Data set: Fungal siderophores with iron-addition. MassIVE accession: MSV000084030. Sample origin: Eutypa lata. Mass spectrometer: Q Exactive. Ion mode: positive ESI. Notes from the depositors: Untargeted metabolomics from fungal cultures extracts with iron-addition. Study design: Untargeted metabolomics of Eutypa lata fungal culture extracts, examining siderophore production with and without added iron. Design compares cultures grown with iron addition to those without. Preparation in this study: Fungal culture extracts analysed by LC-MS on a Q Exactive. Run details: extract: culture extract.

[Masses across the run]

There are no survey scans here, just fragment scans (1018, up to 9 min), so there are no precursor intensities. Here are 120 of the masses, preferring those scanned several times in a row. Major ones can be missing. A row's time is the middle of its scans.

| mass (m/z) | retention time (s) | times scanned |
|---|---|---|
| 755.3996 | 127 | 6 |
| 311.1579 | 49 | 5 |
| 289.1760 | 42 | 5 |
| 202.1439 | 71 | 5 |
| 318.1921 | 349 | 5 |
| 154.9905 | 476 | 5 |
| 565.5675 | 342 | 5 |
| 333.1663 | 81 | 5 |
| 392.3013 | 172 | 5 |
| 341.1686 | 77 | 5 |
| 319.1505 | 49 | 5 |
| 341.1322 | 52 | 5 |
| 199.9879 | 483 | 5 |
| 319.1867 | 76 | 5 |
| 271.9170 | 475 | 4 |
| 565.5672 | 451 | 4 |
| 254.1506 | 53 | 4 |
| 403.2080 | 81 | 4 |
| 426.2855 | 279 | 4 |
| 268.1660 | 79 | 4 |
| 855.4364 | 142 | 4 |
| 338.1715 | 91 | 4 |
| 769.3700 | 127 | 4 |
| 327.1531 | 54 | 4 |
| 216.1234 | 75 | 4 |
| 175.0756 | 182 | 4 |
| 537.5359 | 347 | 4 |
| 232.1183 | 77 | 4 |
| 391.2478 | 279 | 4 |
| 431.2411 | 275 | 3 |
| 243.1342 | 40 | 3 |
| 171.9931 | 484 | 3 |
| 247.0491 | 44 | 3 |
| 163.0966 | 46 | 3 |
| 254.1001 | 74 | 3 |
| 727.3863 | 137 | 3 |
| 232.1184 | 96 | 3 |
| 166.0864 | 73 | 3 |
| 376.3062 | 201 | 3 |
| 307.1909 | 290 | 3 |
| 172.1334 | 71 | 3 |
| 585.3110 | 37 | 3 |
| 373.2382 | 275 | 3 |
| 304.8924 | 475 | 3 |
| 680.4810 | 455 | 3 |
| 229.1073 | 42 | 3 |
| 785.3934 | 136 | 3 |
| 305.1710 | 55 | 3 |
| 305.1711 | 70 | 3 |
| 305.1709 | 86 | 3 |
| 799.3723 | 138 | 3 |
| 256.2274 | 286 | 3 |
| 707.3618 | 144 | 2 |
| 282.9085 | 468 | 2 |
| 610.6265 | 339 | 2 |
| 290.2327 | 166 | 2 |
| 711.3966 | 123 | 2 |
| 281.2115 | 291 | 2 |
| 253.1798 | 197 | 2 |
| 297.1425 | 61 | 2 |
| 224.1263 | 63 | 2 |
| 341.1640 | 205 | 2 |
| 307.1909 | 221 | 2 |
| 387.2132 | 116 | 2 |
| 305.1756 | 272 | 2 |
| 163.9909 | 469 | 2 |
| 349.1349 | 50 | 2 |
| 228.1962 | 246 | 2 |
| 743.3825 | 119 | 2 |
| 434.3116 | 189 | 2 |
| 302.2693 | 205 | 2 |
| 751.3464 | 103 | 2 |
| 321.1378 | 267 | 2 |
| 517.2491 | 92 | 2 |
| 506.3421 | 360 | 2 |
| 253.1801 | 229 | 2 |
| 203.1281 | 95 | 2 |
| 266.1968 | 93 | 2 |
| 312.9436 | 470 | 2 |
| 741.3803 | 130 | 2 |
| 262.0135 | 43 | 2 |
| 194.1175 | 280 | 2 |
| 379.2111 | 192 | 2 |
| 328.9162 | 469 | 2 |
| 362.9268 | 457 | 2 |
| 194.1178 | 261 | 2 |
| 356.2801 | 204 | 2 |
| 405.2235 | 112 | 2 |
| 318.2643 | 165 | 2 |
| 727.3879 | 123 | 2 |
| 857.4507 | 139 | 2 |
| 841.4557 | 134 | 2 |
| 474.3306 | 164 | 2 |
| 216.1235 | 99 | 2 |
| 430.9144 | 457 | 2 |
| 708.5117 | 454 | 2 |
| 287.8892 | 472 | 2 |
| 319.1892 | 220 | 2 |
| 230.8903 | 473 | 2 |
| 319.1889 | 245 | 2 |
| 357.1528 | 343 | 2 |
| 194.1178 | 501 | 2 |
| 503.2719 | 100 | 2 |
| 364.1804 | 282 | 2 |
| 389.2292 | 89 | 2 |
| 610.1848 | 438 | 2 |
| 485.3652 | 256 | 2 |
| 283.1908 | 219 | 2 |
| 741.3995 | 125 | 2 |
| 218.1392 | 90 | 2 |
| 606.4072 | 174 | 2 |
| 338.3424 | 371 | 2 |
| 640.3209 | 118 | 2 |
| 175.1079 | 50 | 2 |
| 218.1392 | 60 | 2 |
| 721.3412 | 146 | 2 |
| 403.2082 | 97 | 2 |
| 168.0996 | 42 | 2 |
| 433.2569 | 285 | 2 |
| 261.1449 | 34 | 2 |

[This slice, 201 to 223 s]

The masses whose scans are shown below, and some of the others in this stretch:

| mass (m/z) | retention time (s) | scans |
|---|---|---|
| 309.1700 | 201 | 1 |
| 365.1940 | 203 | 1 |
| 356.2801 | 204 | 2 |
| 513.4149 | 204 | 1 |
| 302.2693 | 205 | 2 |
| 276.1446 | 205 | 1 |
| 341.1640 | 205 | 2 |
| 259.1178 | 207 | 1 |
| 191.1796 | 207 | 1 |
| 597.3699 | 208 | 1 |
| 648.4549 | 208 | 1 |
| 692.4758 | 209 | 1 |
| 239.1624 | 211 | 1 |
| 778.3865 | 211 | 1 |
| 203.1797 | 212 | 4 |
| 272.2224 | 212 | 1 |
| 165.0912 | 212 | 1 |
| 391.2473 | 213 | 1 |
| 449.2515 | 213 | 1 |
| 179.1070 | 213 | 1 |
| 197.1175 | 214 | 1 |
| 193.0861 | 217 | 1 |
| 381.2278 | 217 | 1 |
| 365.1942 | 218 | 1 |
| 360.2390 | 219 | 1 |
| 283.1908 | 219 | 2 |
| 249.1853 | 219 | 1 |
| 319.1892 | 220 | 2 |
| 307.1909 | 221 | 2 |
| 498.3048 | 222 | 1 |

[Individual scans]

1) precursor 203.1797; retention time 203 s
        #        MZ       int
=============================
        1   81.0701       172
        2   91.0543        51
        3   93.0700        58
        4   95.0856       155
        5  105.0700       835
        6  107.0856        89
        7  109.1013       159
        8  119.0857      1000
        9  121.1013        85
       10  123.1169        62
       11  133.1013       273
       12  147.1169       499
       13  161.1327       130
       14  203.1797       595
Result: Ion formula C15H23+; adduct and structure open. (p = 1.00).
Fragment ions: 81.0701: C6H9+ | 91.0543: C7H7+ | 93.0700: C7H9+ | 95.0856: C7H11+ | 105.0700: C8H9+ loss of C7H14 | 107.0856: C8H11+ loss of C7H12 | 109.1013: C8H13+ loss of C7H10 | 119.0857: C9H11+ loss of C6H12 | 121.1013: C9H13+ loss of C6H10 | 123.1169: C9H15+ loss of C6H8 | 133.1013: C10H13+ loss of C5H10 | 147.1169: C11H15+ loss of C4H8 | 161.1327: C12H17+ loss of C3H6 | 203.1797: C15H23+ (precursor)

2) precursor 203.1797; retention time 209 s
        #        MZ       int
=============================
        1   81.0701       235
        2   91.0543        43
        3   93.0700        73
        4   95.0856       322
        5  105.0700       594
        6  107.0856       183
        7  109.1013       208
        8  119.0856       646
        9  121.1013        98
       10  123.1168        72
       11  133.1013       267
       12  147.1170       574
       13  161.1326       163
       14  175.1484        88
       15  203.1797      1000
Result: Ion formula C15H23+; adduct and structure open. (p = 1.00).
Fragment ions: 81.0701: C6H9+ | 91.0543: C7H7+ | 93.0700: C7H9+ | 95.0856: C7H11+ | 105.0700: C8H9+ loss of C7H14 | 107.0856: C8H11+ loss of C7H12 | 109.1013: C8H13+ loss of C7H10 | 119.0856: C9H11+ loss of C6H12 | 121.1013: C9H13+ loss of C6H10 | 123.1168: C9H15+ loss of C6H8 | 133.1013: C10H13+ loss of C5H10 | 147.1170: C11H15+ loss of C4H8 | 161.1326: C12H17+ loss of C3H6 | 175.1484: C13H19+ loss of C2H4 | 203.1797: C15H23+ (precursor)

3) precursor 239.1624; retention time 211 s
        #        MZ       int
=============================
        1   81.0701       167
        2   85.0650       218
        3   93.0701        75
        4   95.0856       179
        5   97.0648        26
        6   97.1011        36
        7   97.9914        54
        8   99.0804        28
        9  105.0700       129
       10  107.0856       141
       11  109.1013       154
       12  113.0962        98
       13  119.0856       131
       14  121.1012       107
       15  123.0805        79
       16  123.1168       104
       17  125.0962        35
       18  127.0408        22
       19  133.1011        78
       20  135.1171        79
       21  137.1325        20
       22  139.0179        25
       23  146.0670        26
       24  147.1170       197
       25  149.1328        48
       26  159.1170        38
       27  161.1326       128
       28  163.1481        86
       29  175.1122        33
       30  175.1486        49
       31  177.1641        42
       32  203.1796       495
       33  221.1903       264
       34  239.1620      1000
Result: Small ions: 163.1481 C12H19+, 161.1326 C12H17+, 147.1170 C11H15+, 135.1171 C10H15+, 133.1011 C10H13+, 125.0962 C8H13O+, 123.1168 C9H15+, 123.0805 C8H11O+, 121.1012 C9H13+, 119.0856 C9H11+, 113.0962 C7H13O+, 109.1013 C8H13+, 107.0856 C8H11+, 105.0700 C8H9+, 99.0804 C6H11O+, 97.1011 C7H13+, 97.0648 C6H9O+, 95.0856 C7H11+, 93.0701 C7H9+, 85.0650 C5H9O+.

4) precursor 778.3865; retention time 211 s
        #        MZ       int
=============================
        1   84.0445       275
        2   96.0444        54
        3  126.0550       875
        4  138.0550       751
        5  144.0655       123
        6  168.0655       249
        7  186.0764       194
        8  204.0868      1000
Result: Ion formula probably C36H60NO17+. (p = 0.66).
Fragment ions: 84.0445: C4H6NO+ | 96.0444: C5H6NO+ | 126.0550: C6H8NO2+ | 138.0550: C7H8NO2+ | 144.0655: C6H10NO3+ | 168.0655: C8H10NO3+ | 186.0764: C8H12NO4+ | 204.0868: C8H14NO5+

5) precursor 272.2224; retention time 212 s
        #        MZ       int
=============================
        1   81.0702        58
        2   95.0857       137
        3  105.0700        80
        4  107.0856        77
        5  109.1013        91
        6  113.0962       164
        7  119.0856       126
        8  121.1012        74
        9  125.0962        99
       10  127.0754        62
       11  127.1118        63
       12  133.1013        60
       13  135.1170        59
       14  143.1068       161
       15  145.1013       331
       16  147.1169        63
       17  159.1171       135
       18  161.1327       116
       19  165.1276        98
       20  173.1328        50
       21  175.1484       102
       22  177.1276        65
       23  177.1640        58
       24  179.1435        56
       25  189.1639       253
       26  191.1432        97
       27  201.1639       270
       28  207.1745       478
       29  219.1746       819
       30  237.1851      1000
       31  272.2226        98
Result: C15H30NO3+; most likely C15H26O3 as [M+NH4]+. No structure assigned. (p = 0.93).
Fragment ions: 81.0702: C6H9+ | 95.0857: C7H11+ | 105.0700: C8H9+ | 107.0856: C8H11+ | 109.1013: C8H13+ | 113.0962: C7H13O+ | 119.0856: C9H11+ | 121.1012: C9H13+ | 125.0962: C8H13O+ | 127.0754: C7H11O2+ | 127.1118: C8H15O+ | 133.1013: C10H13+ | 135.1170: C10H15+ | 143.1068: C8H15O2+ | 145.1013: C11H13+ | 147.1169: C11H15+ | 159.1171: C12H15+ | 161.1327: C12H17+ | 173.1328: C13H17+ | 175.1484: C13H19+ | 177.1276: C12H17O+ | 177.1640: C13H21+ | 179.1435: C12H19O+ | 189.1639: C14H21+ | 191.1432: C13H19O+ | 201.1639: C15H21+ | 207.1745: C14H23O+ | 219.1746: C15H23O+ loss of 2 H2O + NH3 | 237.1851: C15H25O2+ loss of H2O + NH3 | 272.2226: C15H30NO3+ (precursor)

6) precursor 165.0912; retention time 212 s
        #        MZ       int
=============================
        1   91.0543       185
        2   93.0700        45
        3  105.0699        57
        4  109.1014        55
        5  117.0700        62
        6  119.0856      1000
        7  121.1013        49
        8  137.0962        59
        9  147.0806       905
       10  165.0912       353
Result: Ion formula C10H13O2+; adduct and structure open. (p = 1.00).
Fragment ions: 91.0543: C7H7+ loss of C3H6O2 | 93.0700: C7H9+ loss of C3H4O2 | 105.0699: C8H9+ loss of C2H4O2 | 109.1014: C8H13+ loss of C2O2 | 117.0700: C9H9+ loss of CH4O2 | 119.0856: C9H11+ loss of CH2O2 | 121.1013: C9H13+ loss of CO2 | 137.0962: C9H13O+ loss of CO | 147.0806: C10H11O+ loss of H2O | 165.0912: C10H13O2+ (precursor)

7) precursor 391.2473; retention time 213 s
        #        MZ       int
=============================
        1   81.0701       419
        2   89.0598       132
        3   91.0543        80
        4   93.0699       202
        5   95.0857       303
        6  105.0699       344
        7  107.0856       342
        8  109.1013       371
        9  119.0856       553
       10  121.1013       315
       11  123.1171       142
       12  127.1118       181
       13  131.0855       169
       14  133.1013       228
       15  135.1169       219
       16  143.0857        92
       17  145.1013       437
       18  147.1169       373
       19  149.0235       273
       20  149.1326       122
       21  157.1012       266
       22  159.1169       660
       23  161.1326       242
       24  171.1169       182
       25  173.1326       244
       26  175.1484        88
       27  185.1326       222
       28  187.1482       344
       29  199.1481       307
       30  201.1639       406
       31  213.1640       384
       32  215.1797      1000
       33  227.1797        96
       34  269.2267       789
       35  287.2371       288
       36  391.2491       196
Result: Ion formula C23H35O5+; adduct and structure open. (p = 0.98). Class: Prenol lipids.
Fragment ions: 81.0701: C6H9+ | 91.0543: C7H7+ | 93.0699: C7H9+ | 95.0857: C7H11+ | 105.0699: C8H9+ | 107.0856: C8H11+ | 109.1013: C8H13+ | 119.0856: C9H11+ | 121.1013: C9H13+ | 123.1171: C9H15+ | 127.1118: C8H15O+ | 131.0855: C10H11+ | 133.1013: C10H13+ | 135.1169: C10H15+ | 143.0857: C11H11+ | 145.1013: C11H13+ | 147.1169: C11H15+ | 149.0235: C8H5O3+ | 149.1326: C11H17+ | 157.1012: C12H13+ | 159.1169: C12H15+ | 161.1326: C12H17+ | 171.1169: C13H15+ | 173.1326: C13H17+ | 175.1484: C13H19+ | 185.1326: C14H17+ | 187.1482: C14H19+ | 199.1481: C15H19+ | 201.1639: C15H21+ | 213.1640: C16H21+ | 215.1797: C16H23+ | 227.1797: C17H23+ | 269.2267: C20H29+ | 287.2371: C20H31O+ | 391.2491: C23H35O5+ (precursor)

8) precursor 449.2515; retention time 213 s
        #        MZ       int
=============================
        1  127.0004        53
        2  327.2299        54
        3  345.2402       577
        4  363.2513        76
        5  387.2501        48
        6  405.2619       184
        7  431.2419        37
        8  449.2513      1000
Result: C23H38NaO7+; most likely C23H38O7 as [M+Na]+. No structure assigned. (p = 0.99). Class: Prenol lipids.
Fragment ions: 127.0004: C3H4NaO4+ | 327.2299: C20H32NaO2+ | 345.2402: C20H34NaO3+ | 363.2513: C20H36NaO4+ loss of C3H2O3 | 387.2501: C22H36NaO4+ loss of CH2O3 | 405.2619: C22H38NaO5+ loss of CO2 | 431.2419: C23H36NaO6+ loss of H2O | 449.2513: C23H38NaO7+ (precursor)

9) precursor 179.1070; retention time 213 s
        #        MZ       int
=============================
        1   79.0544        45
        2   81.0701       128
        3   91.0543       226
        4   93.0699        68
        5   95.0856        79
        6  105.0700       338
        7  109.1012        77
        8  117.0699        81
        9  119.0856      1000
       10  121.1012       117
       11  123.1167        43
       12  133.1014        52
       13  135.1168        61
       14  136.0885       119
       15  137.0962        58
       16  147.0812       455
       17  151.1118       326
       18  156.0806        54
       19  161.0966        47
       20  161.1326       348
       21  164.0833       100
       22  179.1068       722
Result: Ion formula C11H15O2+; adduct and structure open. (p = 1.00).
Fragment ions: 79.0544: C6H7+ | 81.0701: C6H9+ loss of C5H6O2 | 91.0543: C7H7+ loss of C4H8O2 | 93.0699: C7H9+ loss of C4H6O2 | 95.0856: C7H11+ loss of C4H4O2 | 105.0700: C8H9+ loss of C3H6O2 | 109.1012: C8H13+ loss of C3H2O2 | 117.0699: C9H9+ loss of C2H6O2 | 119.0856: C9H11+ loss of C2H4O2 | 121.1012: C9H13+ loss of C2H2O2 | 123.1167: C9H15+ loss of C2O2 | 133.1014: C10H13+ loss of CH2O2 | 135.1168: C10H15+ loss of CO2 | 136.0885: C9H12O+• | 137.0962: C9H13O+ loss of C2H2O | 147.0812: C10H11O+ loss of CH4O | 151.1118: C10H15O+ loss of CO | 161.0966: C11H13O+ loss of H2O | 179.1068: C11H15O2+ (precursor)

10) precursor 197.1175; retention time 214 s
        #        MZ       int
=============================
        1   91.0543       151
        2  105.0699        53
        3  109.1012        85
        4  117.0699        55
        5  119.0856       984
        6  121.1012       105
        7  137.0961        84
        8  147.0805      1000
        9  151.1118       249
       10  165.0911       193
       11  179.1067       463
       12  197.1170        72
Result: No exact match. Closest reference: 5-Methylmellein, Cc1ccc(O)c2c1CC(C)OC2=O ([M+H]+ 193.0859), shifted by +4.0313 (+H4). Ion C11H17O3+, neutral C11H16O3. The link is tentative.
Fragment ions: 91.0543: C7H7+ | 117.0699: C9H9+ | 119.0856: C9H11+ loss of C2H6O3 | 121.1012: C9H13+ loss of C2H4O3 | 147.0805: C10H11O+ | 151.1118: C10H15O+ loss of CH2O2 | 165.0911: C10H13O2+ loss of CH4O | 179.1067: C11H15O2+ loss of H2O | 197.1170: C11H17O3+ (precursor)

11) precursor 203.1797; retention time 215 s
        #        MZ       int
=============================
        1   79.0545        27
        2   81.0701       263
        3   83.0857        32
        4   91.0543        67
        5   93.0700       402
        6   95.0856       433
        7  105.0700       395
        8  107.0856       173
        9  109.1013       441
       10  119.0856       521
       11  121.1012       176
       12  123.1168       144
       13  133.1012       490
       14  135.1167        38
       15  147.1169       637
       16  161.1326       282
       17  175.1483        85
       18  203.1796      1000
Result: Ion formula C15H23+; adduct and structure open. (p = 1.00).
Fragment ions: 79.0545: C6H7+ | 81.0701: C6H9+ | 83.0857: C6H11+ | 91.0543: C7H7+ | 93.0700: C7H9+ | 95.0856: C7H11+ | 105.0700: C8H9+ loss of C7H14 | 107.0856: C8H11+ loss of C7H12 | 109.1013: C8H13+ loss of C7H10 | 119.0856: C9H11+ loss of C6H12 | 121.1012: C9H13+ loss of C6H10 | 123.1168: C9H15+ loss of C6H8 | 133.1012: C10H13+ loss of C5H10 | 135.1167: C10H15+ loss of C5H8 | 147.1169: C11H15+ loss of C4H8 | 161.1326: C12H17+ loss of C3H6 | 175.1483: C13H19+ loss of C2H4 | 203.1796: C15H23+ (precursor)

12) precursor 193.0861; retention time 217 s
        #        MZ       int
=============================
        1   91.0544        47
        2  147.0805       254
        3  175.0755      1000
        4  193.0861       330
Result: C11H13O3+; most likely C11H12O3 as [M+H]+. No structure assigned. (p = 0.98).
Fragment ions: 91.0544: C7H7+ | 147.0805: C10H11O+ loss of CH2O2 | 175.0755: C11H11O2+ loss of H2O | 193.0861: C11H13O3+ (precursor)
Chance of each structure for C11H12O3 [M+H]+: 0.13 5-Methylmellein, Cc1ccc(O)c2c1CC(C)OC2=O | 0.13 8-methoxy-3-methyl-3,4-dihydro-1H-2-benzopyran-1-one, COc1cccc2c1C(=O)OC(C)C2 | 0.05 8-hydroxy-3,7-dimethyl-3,4-dihydroisochromen-1-one, Cc1ccc2c(c1O)C(=O)OC(C)C2 | 0.05 8-hydroxy-3,6-dimethyl-3,4-dihydroisochromen-1-one, Cc1cc(O)c2c(c1)CC(C)OC2=O | 0.64 something else

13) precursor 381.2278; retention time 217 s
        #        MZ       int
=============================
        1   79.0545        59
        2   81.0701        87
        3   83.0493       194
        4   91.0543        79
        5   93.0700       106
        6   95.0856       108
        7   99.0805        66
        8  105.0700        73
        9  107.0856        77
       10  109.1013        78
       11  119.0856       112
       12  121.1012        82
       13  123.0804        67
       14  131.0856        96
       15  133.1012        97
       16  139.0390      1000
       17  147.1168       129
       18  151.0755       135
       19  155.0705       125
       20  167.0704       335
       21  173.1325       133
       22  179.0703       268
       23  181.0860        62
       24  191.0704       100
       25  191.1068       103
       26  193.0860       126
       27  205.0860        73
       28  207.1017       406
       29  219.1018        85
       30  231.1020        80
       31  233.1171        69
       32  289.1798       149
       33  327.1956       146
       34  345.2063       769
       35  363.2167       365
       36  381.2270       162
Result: Ion formula C21H33O6+; adduct and structure open. (p = 0.96).
Fragment ions: 79.0545: C6H7+ | 81.0701: C6H9+ | 83.0493: C5H7O+ | 91.0543: C7H7+ | 93.0700: C7H9+ | 95.0856: C7H11+ | 99.0805: C6H11O+ | 105.0700: C8H9+ | 107.0856: C8H11+ | 109.1013: C8H13+ | 119.0856: C9H11+ | 121.1012: C9H13+ | 123.0804: C8H11O+ | 131.0856: C10H11+ | 133.1012: C10H13+ | 139.0390: C7H7O3+ | 147.1168: C11H15+ | 151.0755: C9H11O2+ | 155.0705: C8H11O3+ | 167.0704: C9H11O3+ | 173.1325: C13H17+ | 179.0703: C10H11O3+ | 181.0860: C10H13O3+ | 191.0704: C11H11O3+ | 191.1068: C12H15O2+ | 193.0860: C11H13O3+ | 205.0860: C12H13O3+ | 207.1017: C12H15O3+ | 219.1018: C13H15O3+ | 233.1171: C14H17O3+ | 289.1798: C18H25O3+ loss of C3H8O3 | 327.1956: C21H27O3+ loss of 3 H2O | 345.2063: C21H29O4+ loss of 2 H2O | 363.2167: C21H31O5+ loss of H2O | 381.2270: C21H33O6+ (precursor)

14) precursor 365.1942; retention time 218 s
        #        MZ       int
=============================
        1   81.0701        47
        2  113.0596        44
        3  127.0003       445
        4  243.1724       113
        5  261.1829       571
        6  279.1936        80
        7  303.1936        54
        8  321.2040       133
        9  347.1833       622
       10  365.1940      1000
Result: C18H30NaO6+; most likely C18H30O6 as [M+Na]+. No structure assigned. (p = 0.97).
Fragment ions: 81.0701: C6H9+ | 113.0596: C6H9O2+ | 127.0003: C3H4NaO4+ | 243.1724: C15H24NaO+ | 261.1829: C15H26NaO2+ | 279.1936: C15H28NaO3+ loss of C3H2O3 | 303.1936: C17H28NaO3+ loss of CH2O3 | 321.2040: C17H30NaO4+ loss of CO2 | 347.1833: C18H28NaO5+ loss of H2O | 365.1940: C18H30NaO6+ (precursor)

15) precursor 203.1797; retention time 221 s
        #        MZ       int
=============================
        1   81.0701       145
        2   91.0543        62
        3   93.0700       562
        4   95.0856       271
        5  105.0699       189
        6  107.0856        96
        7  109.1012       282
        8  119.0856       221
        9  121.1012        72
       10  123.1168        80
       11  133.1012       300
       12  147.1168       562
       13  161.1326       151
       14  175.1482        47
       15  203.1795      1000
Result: Ion formula C15H23+; adduct and structure open. (p = 1.00).
Fragment ions: 81.0701: C6H9+ | 91.0543: C7H7+ | 93.0700: C7H9+ | 95.0856: C7H11+ | 105.0699: C8H9+ loss of C7H14 | 107.0856: C8H11+ loss of C7H12 | 109.1012: C8H13+ loss of C7H10 | 119.0856: C9H11+ loss of C6H12 | 121.1012: C9H13+ loss of C6H10 | 123.1168: C9H15+ loss of C6H8 | 133.1012: C10H13+ loss of C5H10 | 147.1168: C11H15+ loss of C4H8 | 161.1326: C12H17+ loss of C3H6 | 175.1482: C13H19+ loss of C2H4 | 203.1795: C15H23+ (precursor)

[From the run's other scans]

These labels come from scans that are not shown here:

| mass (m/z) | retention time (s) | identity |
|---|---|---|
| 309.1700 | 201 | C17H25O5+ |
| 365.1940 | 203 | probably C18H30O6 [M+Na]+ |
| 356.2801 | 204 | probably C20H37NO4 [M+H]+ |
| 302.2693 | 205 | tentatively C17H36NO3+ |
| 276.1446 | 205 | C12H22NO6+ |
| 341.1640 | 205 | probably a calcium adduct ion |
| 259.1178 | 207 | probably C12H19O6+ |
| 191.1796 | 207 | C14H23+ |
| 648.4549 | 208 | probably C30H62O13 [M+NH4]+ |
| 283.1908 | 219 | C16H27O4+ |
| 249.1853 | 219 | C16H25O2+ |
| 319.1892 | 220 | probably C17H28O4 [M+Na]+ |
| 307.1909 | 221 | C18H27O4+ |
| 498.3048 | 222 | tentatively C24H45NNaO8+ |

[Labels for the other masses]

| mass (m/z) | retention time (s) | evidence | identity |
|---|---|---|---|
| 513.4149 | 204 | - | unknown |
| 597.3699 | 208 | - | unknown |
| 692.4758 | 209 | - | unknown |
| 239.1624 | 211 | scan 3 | unknown |
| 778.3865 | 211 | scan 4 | tentatively C36H60NO17+ |
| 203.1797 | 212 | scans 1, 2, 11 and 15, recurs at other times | C15H23+ (perhaps background, or a peak's tail) |
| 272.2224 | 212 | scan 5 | probably C15H26O3 [M+NH4]+ |
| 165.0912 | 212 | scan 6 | C10H13O2+ |
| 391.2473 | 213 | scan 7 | C23H35O5+ |
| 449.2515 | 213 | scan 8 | probably C23H38O7 [M+Na]+ |
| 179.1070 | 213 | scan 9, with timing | probably [M+H-H2O]+ of the molecule that gives 197.1175 (C11H16O3) |
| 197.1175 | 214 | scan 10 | probably C11H16O3 [M+H]+ |
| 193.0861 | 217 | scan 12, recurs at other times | probably C11H12O3 [M+H]+ (perhaps background, or a peak's tail) |
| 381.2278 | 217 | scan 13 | C21H33O6+ |
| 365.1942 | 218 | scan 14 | probably C18H30O6 [M+Na]+ |
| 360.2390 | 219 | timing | probably [M+NH4]+ of the molecule that gives 365.1942 (C18H30O6) |

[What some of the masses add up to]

- At 214 s, 2 masses probably come from one molecule, C11H16O3: 197.1175 [M+H]+ and 179.1070 [M+H-H2O]+.
- At 218 s, 2 masses probably come from one molecule, C18H30O6: 365.1942 [M+Na]+ and 360.2390 [M+NH4]+.